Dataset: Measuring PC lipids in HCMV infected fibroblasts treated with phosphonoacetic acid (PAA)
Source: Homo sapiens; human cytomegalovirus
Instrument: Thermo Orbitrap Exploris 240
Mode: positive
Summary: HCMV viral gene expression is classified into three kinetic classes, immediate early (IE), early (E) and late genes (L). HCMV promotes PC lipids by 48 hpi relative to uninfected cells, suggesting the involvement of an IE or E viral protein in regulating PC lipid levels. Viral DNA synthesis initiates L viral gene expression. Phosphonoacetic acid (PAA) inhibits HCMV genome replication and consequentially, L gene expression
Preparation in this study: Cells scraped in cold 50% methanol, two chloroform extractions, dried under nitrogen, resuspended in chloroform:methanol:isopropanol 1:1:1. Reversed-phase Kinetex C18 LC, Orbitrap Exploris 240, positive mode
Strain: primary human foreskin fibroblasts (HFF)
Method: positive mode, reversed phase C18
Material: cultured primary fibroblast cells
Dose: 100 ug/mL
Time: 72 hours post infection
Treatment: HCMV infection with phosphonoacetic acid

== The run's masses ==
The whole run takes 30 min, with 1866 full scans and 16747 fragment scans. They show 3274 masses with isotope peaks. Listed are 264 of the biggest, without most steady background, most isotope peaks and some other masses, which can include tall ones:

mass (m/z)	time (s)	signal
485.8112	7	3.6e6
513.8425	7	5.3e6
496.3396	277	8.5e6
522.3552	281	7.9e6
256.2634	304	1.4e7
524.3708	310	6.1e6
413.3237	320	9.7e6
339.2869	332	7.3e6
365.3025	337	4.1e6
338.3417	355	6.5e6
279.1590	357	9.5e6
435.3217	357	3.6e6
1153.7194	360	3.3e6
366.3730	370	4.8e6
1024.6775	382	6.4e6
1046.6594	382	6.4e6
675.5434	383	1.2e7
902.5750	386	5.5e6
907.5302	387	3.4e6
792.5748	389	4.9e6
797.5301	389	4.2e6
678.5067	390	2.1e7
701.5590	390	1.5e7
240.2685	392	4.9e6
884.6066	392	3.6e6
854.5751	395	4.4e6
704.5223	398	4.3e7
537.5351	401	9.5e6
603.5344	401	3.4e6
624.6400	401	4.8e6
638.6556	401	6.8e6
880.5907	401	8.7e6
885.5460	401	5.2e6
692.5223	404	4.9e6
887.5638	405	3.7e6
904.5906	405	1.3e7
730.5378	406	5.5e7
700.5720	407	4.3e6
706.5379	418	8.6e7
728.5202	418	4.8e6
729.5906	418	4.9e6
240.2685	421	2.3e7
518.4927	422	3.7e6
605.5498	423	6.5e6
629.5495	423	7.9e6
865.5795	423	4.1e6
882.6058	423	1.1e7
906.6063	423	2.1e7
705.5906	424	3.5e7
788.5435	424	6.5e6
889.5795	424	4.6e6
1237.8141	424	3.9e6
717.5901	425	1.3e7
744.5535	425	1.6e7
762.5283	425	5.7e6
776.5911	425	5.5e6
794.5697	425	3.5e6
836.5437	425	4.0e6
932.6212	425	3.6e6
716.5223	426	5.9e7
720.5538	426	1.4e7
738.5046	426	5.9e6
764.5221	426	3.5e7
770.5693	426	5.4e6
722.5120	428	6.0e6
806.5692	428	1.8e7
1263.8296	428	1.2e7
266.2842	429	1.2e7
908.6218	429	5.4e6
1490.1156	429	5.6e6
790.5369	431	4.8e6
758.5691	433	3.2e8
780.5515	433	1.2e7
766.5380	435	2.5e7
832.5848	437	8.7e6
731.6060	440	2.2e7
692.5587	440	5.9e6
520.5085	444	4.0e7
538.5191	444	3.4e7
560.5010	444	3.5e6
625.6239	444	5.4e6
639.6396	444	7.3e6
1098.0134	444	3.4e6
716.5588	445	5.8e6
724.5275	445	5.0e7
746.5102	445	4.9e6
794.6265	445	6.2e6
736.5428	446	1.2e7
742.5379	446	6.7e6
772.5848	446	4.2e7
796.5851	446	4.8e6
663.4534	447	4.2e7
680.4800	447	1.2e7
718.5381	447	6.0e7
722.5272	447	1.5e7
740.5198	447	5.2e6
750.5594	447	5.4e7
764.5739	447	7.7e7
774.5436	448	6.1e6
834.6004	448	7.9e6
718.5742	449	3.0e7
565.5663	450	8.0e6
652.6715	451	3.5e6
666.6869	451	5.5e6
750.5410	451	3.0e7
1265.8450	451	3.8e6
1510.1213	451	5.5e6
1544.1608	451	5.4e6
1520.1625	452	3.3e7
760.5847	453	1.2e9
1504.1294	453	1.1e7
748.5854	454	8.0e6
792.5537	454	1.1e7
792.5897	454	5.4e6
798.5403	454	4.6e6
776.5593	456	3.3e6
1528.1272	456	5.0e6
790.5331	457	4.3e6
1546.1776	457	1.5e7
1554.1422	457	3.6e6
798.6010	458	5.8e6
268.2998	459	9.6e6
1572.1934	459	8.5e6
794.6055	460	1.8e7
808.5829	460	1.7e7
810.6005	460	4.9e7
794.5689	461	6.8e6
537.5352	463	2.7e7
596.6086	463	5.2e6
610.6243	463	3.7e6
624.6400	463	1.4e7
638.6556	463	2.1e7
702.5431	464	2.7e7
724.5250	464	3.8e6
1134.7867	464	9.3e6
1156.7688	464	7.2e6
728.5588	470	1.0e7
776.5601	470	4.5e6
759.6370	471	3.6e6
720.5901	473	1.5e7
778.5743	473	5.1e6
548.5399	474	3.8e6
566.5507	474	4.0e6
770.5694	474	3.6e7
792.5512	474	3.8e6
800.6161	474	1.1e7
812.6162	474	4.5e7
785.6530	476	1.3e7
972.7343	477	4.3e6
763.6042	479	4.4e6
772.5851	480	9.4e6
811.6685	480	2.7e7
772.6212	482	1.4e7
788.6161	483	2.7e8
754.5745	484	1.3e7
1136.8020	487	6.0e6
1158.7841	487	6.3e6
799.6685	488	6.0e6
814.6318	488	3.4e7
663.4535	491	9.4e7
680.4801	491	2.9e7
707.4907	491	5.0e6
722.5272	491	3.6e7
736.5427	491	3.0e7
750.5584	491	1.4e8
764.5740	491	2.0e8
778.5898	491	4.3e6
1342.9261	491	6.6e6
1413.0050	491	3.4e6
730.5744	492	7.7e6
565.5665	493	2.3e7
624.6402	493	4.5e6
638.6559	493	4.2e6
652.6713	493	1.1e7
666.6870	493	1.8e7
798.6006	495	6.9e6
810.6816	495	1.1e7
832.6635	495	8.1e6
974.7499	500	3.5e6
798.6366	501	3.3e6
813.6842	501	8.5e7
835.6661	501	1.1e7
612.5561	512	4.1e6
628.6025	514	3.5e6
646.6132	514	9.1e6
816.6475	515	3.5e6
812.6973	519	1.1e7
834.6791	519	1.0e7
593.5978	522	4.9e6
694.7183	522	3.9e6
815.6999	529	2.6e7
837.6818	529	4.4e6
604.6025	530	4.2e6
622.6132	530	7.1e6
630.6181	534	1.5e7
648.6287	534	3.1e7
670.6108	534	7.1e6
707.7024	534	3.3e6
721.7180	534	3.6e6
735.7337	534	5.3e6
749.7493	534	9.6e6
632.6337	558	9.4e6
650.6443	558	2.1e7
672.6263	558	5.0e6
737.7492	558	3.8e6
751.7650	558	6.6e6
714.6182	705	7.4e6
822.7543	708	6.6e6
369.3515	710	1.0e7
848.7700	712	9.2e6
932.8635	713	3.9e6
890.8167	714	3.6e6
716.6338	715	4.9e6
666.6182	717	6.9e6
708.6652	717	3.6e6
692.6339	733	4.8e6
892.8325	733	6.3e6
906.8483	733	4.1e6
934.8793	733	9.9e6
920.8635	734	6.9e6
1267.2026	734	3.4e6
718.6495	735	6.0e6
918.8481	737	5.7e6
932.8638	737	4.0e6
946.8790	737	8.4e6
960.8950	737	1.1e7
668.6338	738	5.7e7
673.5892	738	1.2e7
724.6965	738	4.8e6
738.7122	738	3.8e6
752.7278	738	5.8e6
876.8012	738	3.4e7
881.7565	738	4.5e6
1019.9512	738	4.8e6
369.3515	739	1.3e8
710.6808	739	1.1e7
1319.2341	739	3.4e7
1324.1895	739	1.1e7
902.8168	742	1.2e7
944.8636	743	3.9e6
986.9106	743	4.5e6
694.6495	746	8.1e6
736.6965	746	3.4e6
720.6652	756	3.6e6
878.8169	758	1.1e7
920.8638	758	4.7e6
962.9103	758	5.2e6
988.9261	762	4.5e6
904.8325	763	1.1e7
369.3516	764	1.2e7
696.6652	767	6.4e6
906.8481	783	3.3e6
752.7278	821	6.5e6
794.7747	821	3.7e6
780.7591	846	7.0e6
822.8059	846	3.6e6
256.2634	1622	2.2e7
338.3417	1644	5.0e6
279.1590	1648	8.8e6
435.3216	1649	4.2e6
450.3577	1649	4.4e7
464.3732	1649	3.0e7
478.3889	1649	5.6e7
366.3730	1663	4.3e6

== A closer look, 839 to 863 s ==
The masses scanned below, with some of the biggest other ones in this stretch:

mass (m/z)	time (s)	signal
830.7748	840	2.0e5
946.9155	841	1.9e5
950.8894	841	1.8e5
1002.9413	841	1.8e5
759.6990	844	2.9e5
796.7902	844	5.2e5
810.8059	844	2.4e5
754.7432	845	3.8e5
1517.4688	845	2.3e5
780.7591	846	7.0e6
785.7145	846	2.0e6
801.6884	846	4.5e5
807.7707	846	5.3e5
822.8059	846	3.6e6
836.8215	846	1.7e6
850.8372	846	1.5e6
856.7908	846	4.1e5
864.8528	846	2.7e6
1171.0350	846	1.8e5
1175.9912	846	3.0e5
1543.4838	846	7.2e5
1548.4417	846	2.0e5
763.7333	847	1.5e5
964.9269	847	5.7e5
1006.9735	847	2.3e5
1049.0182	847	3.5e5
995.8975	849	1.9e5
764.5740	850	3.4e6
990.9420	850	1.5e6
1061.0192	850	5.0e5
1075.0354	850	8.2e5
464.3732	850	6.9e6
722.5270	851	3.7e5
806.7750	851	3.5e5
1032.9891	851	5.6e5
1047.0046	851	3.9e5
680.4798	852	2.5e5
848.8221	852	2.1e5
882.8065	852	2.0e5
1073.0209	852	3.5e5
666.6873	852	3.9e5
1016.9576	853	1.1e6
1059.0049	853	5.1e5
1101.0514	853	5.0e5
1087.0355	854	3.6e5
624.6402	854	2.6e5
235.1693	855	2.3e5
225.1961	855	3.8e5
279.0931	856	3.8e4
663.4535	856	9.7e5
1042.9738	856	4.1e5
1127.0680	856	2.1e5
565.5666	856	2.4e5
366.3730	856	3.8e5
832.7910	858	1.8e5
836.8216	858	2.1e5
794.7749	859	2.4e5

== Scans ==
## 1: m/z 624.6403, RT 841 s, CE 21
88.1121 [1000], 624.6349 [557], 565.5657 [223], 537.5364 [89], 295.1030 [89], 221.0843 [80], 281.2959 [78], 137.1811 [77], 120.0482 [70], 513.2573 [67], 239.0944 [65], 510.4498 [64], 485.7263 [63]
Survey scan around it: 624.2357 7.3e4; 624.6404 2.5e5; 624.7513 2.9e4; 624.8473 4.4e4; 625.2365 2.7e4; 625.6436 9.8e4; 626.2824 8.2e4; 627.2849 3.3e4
Losses from the precursor: C3H9N to 565.5657. Tentative formulas, best first: C39H82N3O2+, score 0.46. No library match.

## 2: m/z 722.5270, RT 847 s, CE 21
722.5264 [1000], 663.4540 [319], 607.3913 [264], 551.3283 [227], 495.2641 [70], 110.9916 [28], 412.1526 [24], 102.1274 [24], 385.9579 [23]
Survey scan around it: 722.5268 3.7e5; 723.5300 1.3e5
Losses from the precursor: C3H9N to 663.4540. Formula: undetermined. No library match.

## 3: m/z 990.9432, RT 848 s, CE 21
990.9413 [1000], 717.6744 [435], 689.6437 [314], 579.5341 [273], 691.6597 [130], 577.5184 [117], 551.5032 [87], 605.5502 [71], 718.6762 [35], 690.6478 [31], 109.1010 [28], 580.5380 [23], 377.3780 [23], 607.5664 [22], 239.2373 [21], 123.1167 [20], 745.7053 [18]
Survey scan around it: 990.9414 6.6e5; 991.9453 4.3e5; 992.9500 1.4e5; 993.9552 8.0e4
triacylglycerol; TG 60:1; C63H120O6; [M+NH4]+. Sum composition; the individual chains are not resolved.
Annotated peaks:
- 990.9413 precursor
- 745.7053 C49H93O4+
- 717.6744 C47H89O4+
- 691.6597 C45H87O4+
- 689.6437 C45H85O4+
- 607.5664 C39H75O4+
- 605.5502 C39H73O4+
- 579.5341 C37H71O4+
- 577.5184 C37H69O4+
- 551.5032 C35H67O4+
- 377.3780 C26H49O+
- 239.2373 C16H31O+
- 123.1167 C9H15+
- 109.1010 C8H13+

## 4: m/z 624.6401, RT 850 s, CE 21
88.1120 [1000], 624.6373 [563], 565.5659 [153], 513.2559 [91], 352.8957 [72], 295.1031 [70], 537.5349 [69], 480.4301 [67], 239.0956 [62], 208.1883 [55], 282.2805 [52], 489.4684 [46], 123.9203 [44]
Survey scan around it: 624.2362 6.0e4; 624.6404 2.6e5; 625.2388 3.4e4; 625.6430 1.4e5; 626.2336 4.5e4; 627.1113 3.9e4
Losses from the precursor: C3H9N to 565.5659. Tentative formulas, best first: C39H82N3O2+, score 0.18. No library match.

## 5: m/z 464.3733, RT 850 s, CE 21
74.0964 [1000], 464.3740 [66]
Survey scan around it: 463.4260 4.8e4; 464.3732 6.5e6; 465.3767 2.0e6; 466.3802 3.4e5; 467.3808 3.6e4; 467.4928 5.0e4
Ion formula probably C28H50NO4+. (p = 0.78).
Annotated peaks:
- 464.3740 precursor
- 74.0964 C4H12N+

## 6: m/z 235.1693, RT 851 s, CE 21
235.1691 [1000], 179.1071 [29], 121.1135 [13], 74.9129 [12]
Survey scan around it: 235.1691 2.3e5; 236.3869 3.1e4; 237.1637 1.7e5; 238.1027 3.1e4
Ion formula probably C15H23O2+. (p = 0.89).
Annotated peaks:
- 235.1691 precursor
- 179.1071 C11H15O2+ (loss of C4H8)

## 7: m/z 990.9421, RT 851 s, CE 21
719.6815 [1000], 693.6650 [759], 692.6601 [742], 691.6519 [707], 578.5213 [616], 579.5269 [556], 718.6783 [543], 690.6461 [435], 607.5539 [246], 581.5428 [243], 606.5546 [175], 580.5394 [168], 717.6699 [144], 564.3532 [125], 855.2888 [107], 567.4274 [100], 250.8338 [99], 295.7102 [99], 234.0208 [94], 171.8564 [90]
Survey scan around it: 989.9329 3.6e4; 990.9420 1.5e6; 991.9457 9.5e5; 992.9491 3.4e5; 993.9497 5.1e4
Composition C63H124NO6+; not identified further.

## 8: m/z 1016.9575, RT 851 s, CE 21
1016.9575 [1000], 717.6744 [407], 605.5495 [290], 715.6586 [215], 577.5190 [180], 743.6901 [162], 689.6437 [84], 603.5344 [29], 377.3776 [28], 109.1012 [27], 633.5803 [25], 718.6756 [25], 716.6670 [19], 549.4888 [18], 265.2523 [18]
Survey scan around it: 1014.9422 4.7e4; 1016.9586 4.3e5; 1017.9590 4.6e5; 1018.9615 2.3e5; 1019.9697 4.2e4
Lipid: TG 62:2 (C65H122O6, [M+NH4]+).
Annotated peaks:
- 1016.9575 precursor
- 743.6901 C49H91O4+
- 717.6744 C47H89O4+
- 715.6586 C47H87O4+
- 689.6437 C45H85O4+
- 633.5803 C41H77O4+
- 605.5495 C39H73O4+
- 603.5344 C39H71O4+
- 577.5190 C37H69O4+
- 377.3776 C26H49O+
- 265.2523 C18H33O+
- 109.1012 C8H13+

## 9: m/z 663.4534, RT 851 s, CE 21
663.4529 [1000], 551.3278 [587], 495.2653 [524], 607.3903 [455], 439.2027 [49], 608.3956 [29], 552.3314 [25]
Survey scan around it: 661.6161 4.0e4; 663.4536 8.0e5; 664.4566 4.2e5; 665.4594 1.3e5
[M+H]+ of C42H63O4P; probably Tris(2,4-di-tert-butylphenyl)phosphate, CC(C)(C)c1ccc(OP(=O)(Oc2ccc(C(C)(C)C)cc2C(C)(C)C)Oc2ccc(C(C)(C)C)cc2C(C)(C)C)c(C(C)(C)C)c1 or a near isomer. (p = 0.75). Likely class: Organic phosphoric acids and derivatives.
Annotated peaks:
- 663.4529 precursor
- 607.3903 C38H56O4P+ (loss of C4H8)
- 551.3278 C34H48O4P+ (loss of C8H16)
- 495.2653 C30H40O4P+ (loss of C12H24)
- 439.2027 C26H32O4P+
Chance of each structure for C42H63O4P [M+H]+:
- Tris(2,4-di-tert-butylphenyl)phosphate, CC(C)(C)c1ccc(OP(=O)(Oc2ccc(C(C)(C)C)cc2C(C)(C)C)Oc2ccc(C(C)(C)C)cc2C(C)(C)C)c(C(C)(C)C)c1 40%
- tris(3,5-ditert-butylphenyl) phosphate, CC(C)(C)c1cc(OP(=O)(Oc2cc(C(C)(C)C)cc(C(C)(C)C)c2)Oc2cc(C(C)(C)C)cc(C(C)(C)C)c2)cc(C(C)(C)C)c1 4%
- not listed 56%

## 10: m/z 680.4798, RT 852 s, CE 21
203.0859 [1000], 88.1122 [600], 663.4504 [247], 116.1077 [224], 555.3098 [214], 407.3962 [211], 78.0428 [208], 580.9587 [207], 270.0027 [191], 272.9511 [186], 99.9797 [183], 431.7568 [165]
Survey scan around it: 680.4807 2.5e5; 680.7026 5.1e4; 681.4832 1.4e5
Composition C42H67NO4P+; not identified further. Another ion of the same compound would help confirm this. (p = 0.97).
Annotated peaks:
- 203.0859 C16H11+

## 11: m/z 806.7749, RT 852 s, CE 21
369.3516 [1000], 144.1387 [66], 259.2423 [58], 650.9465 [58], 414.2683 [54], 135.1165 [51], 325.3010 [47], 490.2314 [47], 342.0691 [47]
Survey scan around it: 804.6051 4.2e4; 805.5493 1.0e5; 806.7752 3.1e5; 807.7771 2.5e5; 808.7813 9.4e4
Likely formula C55H96O2 ([M+NH4]+, ion C55H100NO2+). (p = 0.90). Likely class: Steroids and steroid derivatives. This scan alone may not settle the call.
Annotated peaks:
- 369.3516 C27H45+
- 259.2423 C19H31+
- 135.1165 C10H15+

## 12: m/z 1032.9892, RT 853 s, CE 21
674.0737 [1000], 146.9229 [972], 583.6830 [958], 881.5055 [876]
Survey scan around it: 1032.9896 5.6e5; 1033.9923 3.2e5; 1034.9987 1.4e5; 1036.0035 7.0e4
Ion formula probably C66H130NO6+. Much of the strong signal is not assigned to this ion.

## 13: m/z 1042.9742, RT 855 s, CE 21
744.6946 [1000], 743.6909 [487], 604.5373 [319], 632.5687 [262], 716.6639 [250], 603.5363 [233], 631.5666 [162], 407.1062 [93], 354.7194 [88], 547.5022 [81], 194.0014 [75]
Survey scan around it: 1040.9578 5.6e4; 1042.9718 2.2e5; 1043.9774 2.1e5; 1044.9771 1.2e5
Ion formula probably C67H128NO6+.

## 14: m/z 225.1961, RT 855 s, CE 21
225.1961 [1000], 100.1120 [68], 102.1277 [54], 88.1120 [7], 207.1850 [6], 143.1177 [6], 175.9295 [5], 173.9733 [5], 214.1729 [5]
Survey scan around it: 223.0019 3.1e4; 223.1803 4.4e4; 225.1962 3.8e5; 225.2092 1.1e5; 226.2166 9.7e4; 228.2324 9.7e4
[M+H]+ of C13H24N2O: Dicyclohexylurea, O=C(NC1CCCCC1)NC1CCCCC1. (p = 0.92). Likely class: Organic carbonic acids and derivatives.
Annotated peaks:
- 225.1961 precursor
- 207.1850 C13H23N2+ (loss of H2O)
- 143.1177 C7H15N2O+ (loss of C6H10)
- 102.1277 C6H16N+ (loss of C7H9NO)
- 100.1120 C6H14N+ (loss of C7H11NO)
- 88.1120 C5H14N+ (loss of C8H11NO)
Chance of each structure for C13H24N2O [M+H]+:
- Dicyclohexylurea, O=C(NC1CCCCC1)NC1CCCCC1 92%
- not listed 8%

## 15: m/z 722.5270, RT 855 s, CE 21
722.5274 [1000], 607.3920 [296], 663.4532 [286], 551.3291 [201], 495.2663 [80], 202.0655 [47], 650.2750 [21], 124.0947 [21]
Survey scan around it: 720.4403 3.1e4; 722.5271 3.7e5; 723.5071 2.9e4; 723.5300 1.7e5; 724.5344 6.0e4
Losses from the precursor: C3H9N to 663.4532. Tentative formulas, best first: C45H73NO4P+, score 0.42. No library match.

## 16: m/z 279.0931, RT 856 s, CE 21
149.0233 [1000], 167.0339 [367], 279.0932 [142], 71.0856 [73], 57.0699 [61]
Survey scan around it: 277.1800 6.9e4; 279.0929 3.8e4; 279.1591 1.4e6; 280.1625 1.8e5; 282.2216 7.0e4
Formula: undetermined. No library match. The spectrum may be mixed.

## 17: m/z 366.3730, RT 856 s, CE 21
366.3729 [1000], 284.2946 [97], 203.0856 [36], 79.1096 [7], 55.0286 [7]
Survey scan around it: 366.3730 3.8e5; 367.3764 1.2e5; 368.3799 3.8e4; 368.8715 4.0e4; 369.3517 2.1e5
Ion formula probably C24H48NO+. (p = 0.83).
Annotated peaks:
- 366.3729 precursor
- 284.2946 C18H38NO+ (loss of C6H10)
Chance of each structure for C24H47NO [M+H]+:
- N-cyclohexyloctadecanamide, CCCCCCCCCCCCCCCCCC(=O)NC1CCCCC1 14%
- not listed 86%

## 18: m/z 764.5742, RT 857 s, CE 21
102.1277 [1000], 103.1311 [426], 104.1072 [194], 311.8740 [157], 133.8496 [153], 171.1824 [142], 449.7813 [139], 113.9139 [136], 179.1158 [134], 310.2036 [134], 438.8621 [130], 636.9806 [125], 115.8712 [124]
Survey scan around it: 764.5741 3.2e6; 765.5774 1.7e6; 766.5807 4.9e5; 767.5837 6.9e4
Formula: undetermined. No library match.

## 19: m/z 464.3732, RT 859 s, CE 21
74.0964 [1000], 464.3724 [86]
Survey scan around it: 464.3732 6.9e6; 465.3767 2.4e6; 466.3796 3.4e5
Ion formula probably C28H50NO4+. (p = 0.71).
Annotated peaks:
- 464.3724 precursor
- 74.0964 C4H12N+

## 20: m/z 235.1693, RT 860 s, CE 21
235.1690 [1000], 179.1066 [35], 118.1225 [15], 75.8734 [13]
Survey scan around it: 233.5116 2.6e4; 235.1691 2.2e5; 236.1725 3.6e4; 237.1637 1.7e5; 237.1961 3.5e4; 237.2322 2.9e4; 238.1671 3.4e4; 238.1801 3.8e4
Composition C15H23O2+; not identified further. (p = 0.92).
Annotated peaks:
- 235.1690 precursor
- 179.1066 C11H15O2+ (loss of C4H8)

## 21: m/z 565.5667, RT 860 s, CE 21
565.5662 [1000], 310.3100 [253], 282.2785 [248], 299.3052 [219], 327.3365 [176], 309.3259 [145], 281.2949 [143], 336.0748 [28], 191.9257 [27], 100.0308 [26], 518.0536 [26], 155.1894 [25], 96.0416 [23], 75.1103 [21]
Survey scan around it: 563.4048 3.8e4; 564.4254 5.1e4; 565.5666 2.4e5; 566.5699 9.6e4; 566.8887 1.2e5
[M+H]+ of C36H72N2O2; probably N-[2-(hexadecanoylamino)ethyl]octadecanamide, CCCCCCCCCCCCCCCCCC(=O)NCCNC(=O)CCCCCCCCCCCCCCC or a near isomer. (p = 0.72).
Annotated peaks:
- 565.5662 precursor
- 327.3365 C20H43N2O+
- 310.3100 C20H40NO+
- 309.3259 C20H41N2+
- 299.3052 C18H39N2O+
- 282.2785 C18H36NO+
- 281.2949 C18H37N2+

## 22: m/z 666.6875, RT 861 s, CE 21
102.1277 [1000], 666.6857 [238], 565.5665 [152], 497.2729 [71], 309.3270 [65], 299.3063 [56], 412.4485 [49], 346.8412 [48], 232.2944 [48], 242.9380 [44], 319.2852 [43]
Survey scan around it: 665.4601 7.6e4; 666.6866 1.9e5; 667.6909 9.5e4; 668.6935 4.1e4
Tentative formulas, best first: C42H88N3O2+, score 0.24. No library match.

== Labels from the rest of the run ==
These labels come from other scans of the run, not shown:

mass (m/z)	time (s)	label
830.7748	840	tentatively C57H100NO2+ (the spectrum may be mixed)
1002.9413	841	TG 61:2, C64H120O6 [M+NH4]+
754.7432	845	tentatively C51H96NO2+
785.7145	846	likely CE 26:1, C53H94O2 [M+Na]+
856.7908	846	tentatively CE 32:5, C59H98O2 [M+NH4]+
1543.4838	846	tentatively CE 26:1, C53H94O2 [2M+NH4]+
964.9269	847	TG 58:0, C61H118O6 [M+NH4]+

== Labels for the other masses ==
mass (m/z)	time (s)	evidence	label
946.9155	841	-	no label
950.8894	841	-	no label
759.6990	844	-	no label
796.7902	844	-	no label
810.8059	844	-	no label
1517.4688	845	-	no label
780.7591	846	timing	probably [M+NH4]+ of the molecule that gives 785.7145 (likely CE 26:1)
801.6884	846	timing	probably [M+K]+ of the molecule that gives 785.7145 (likely CE 26:1)
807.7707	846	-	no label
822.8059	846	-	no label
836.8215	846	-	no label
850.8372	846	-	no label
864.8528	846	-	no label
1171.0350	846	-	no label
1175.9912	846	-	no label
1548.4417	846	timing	probably [2M+Na]+ of the molecule that gives 785.7145 (likely CE 26:1)
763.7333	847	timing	probably [M+H]+ of the molecule that gives 785.7145 (likely CE 26:1)
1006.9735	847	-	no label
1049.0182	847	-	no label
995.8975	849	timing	probably [M+Na]+ of the molecule that gives 990.9420 (TG 60:1)
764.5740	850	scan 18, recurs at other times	no label (perhaps background, or a peak's tail)
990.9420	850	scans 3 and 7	TG 60:1, C63H120O6 [M+NH4]+
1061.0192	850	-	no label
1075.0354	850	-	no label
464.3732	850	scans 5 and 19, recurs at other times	tentatively C28H50NO4+ (perhaps background, or a peak's tail)
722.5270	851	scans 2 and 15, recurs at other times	no label (perhaps background, or a peak's tail)
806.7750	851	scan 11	probably C55H96O2 [M+NH4]+
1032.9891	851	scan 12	tentatively C66H130NO6+ (the spectrum may be mixed)
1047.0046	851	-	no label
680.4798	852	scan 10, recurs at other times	probably C42H67NO4P+ (perhaps background, or a peak's tail)
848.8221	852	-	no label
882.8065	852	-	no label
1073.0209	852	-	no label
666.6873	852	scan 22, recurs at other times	no label (perhaps background, or a peak's tail)
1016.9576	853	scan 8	TG 62:2, C65H122O6 [M+NH4]+
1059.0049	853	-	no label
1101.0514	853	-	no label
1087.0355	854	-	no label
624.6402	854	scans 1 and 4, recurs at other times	no label (perhaps background, or a peak's tail)
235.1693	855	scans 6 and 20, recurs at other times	tentatively C15H23O2+ (perhaps background, or a peak's tail)
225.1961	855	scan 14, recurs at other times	Dicyclohexylurea, C13H24N2O [M+H]+, usually a lab contaminant (perhaps background, or a peak's tail)
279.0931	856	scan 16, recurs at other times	no label (perhaps background, or a peak's tail)
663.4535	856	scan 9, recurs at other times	likely Tris(2,4-di-tert-butylphenyl)phosphate or an isomer, C42H63O4P [M+H]+, usually a lab contaminant (perhaps background, or a peak's tail)
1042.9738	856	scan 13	tentatively C67H128NO6+
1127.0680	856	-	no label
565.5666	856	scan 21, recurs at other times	likely N-[2-(hexadecanoylamino)ethyl]octadecanamide or an isomer, C36H72N2O2 [M+H]+, usually a lab contaminant (perhaps background, or a peak's tail)
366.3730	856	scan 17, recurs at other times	tentatively C24H48NO+ (perhaps background, or a peak's tail)
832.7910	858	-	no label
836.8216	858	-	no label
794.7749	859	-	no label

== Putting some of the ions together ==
- At 846 s, 5 masses probably come from one molecule, likely CE 26:1 (C53H94O2): 785.7145 [M+Na]+, 763.7333 [M+H]+, 780.7591 [M+NH4]+, 801.6884 [M+K]+ and 1548.4417 [2M+Na]+.
- At 850 s, 2 masses probably come from one molecule, TG 60:1 (C63H120O6): 990.9420 [M+NH4]+ and 995.8975 [M+Na]+.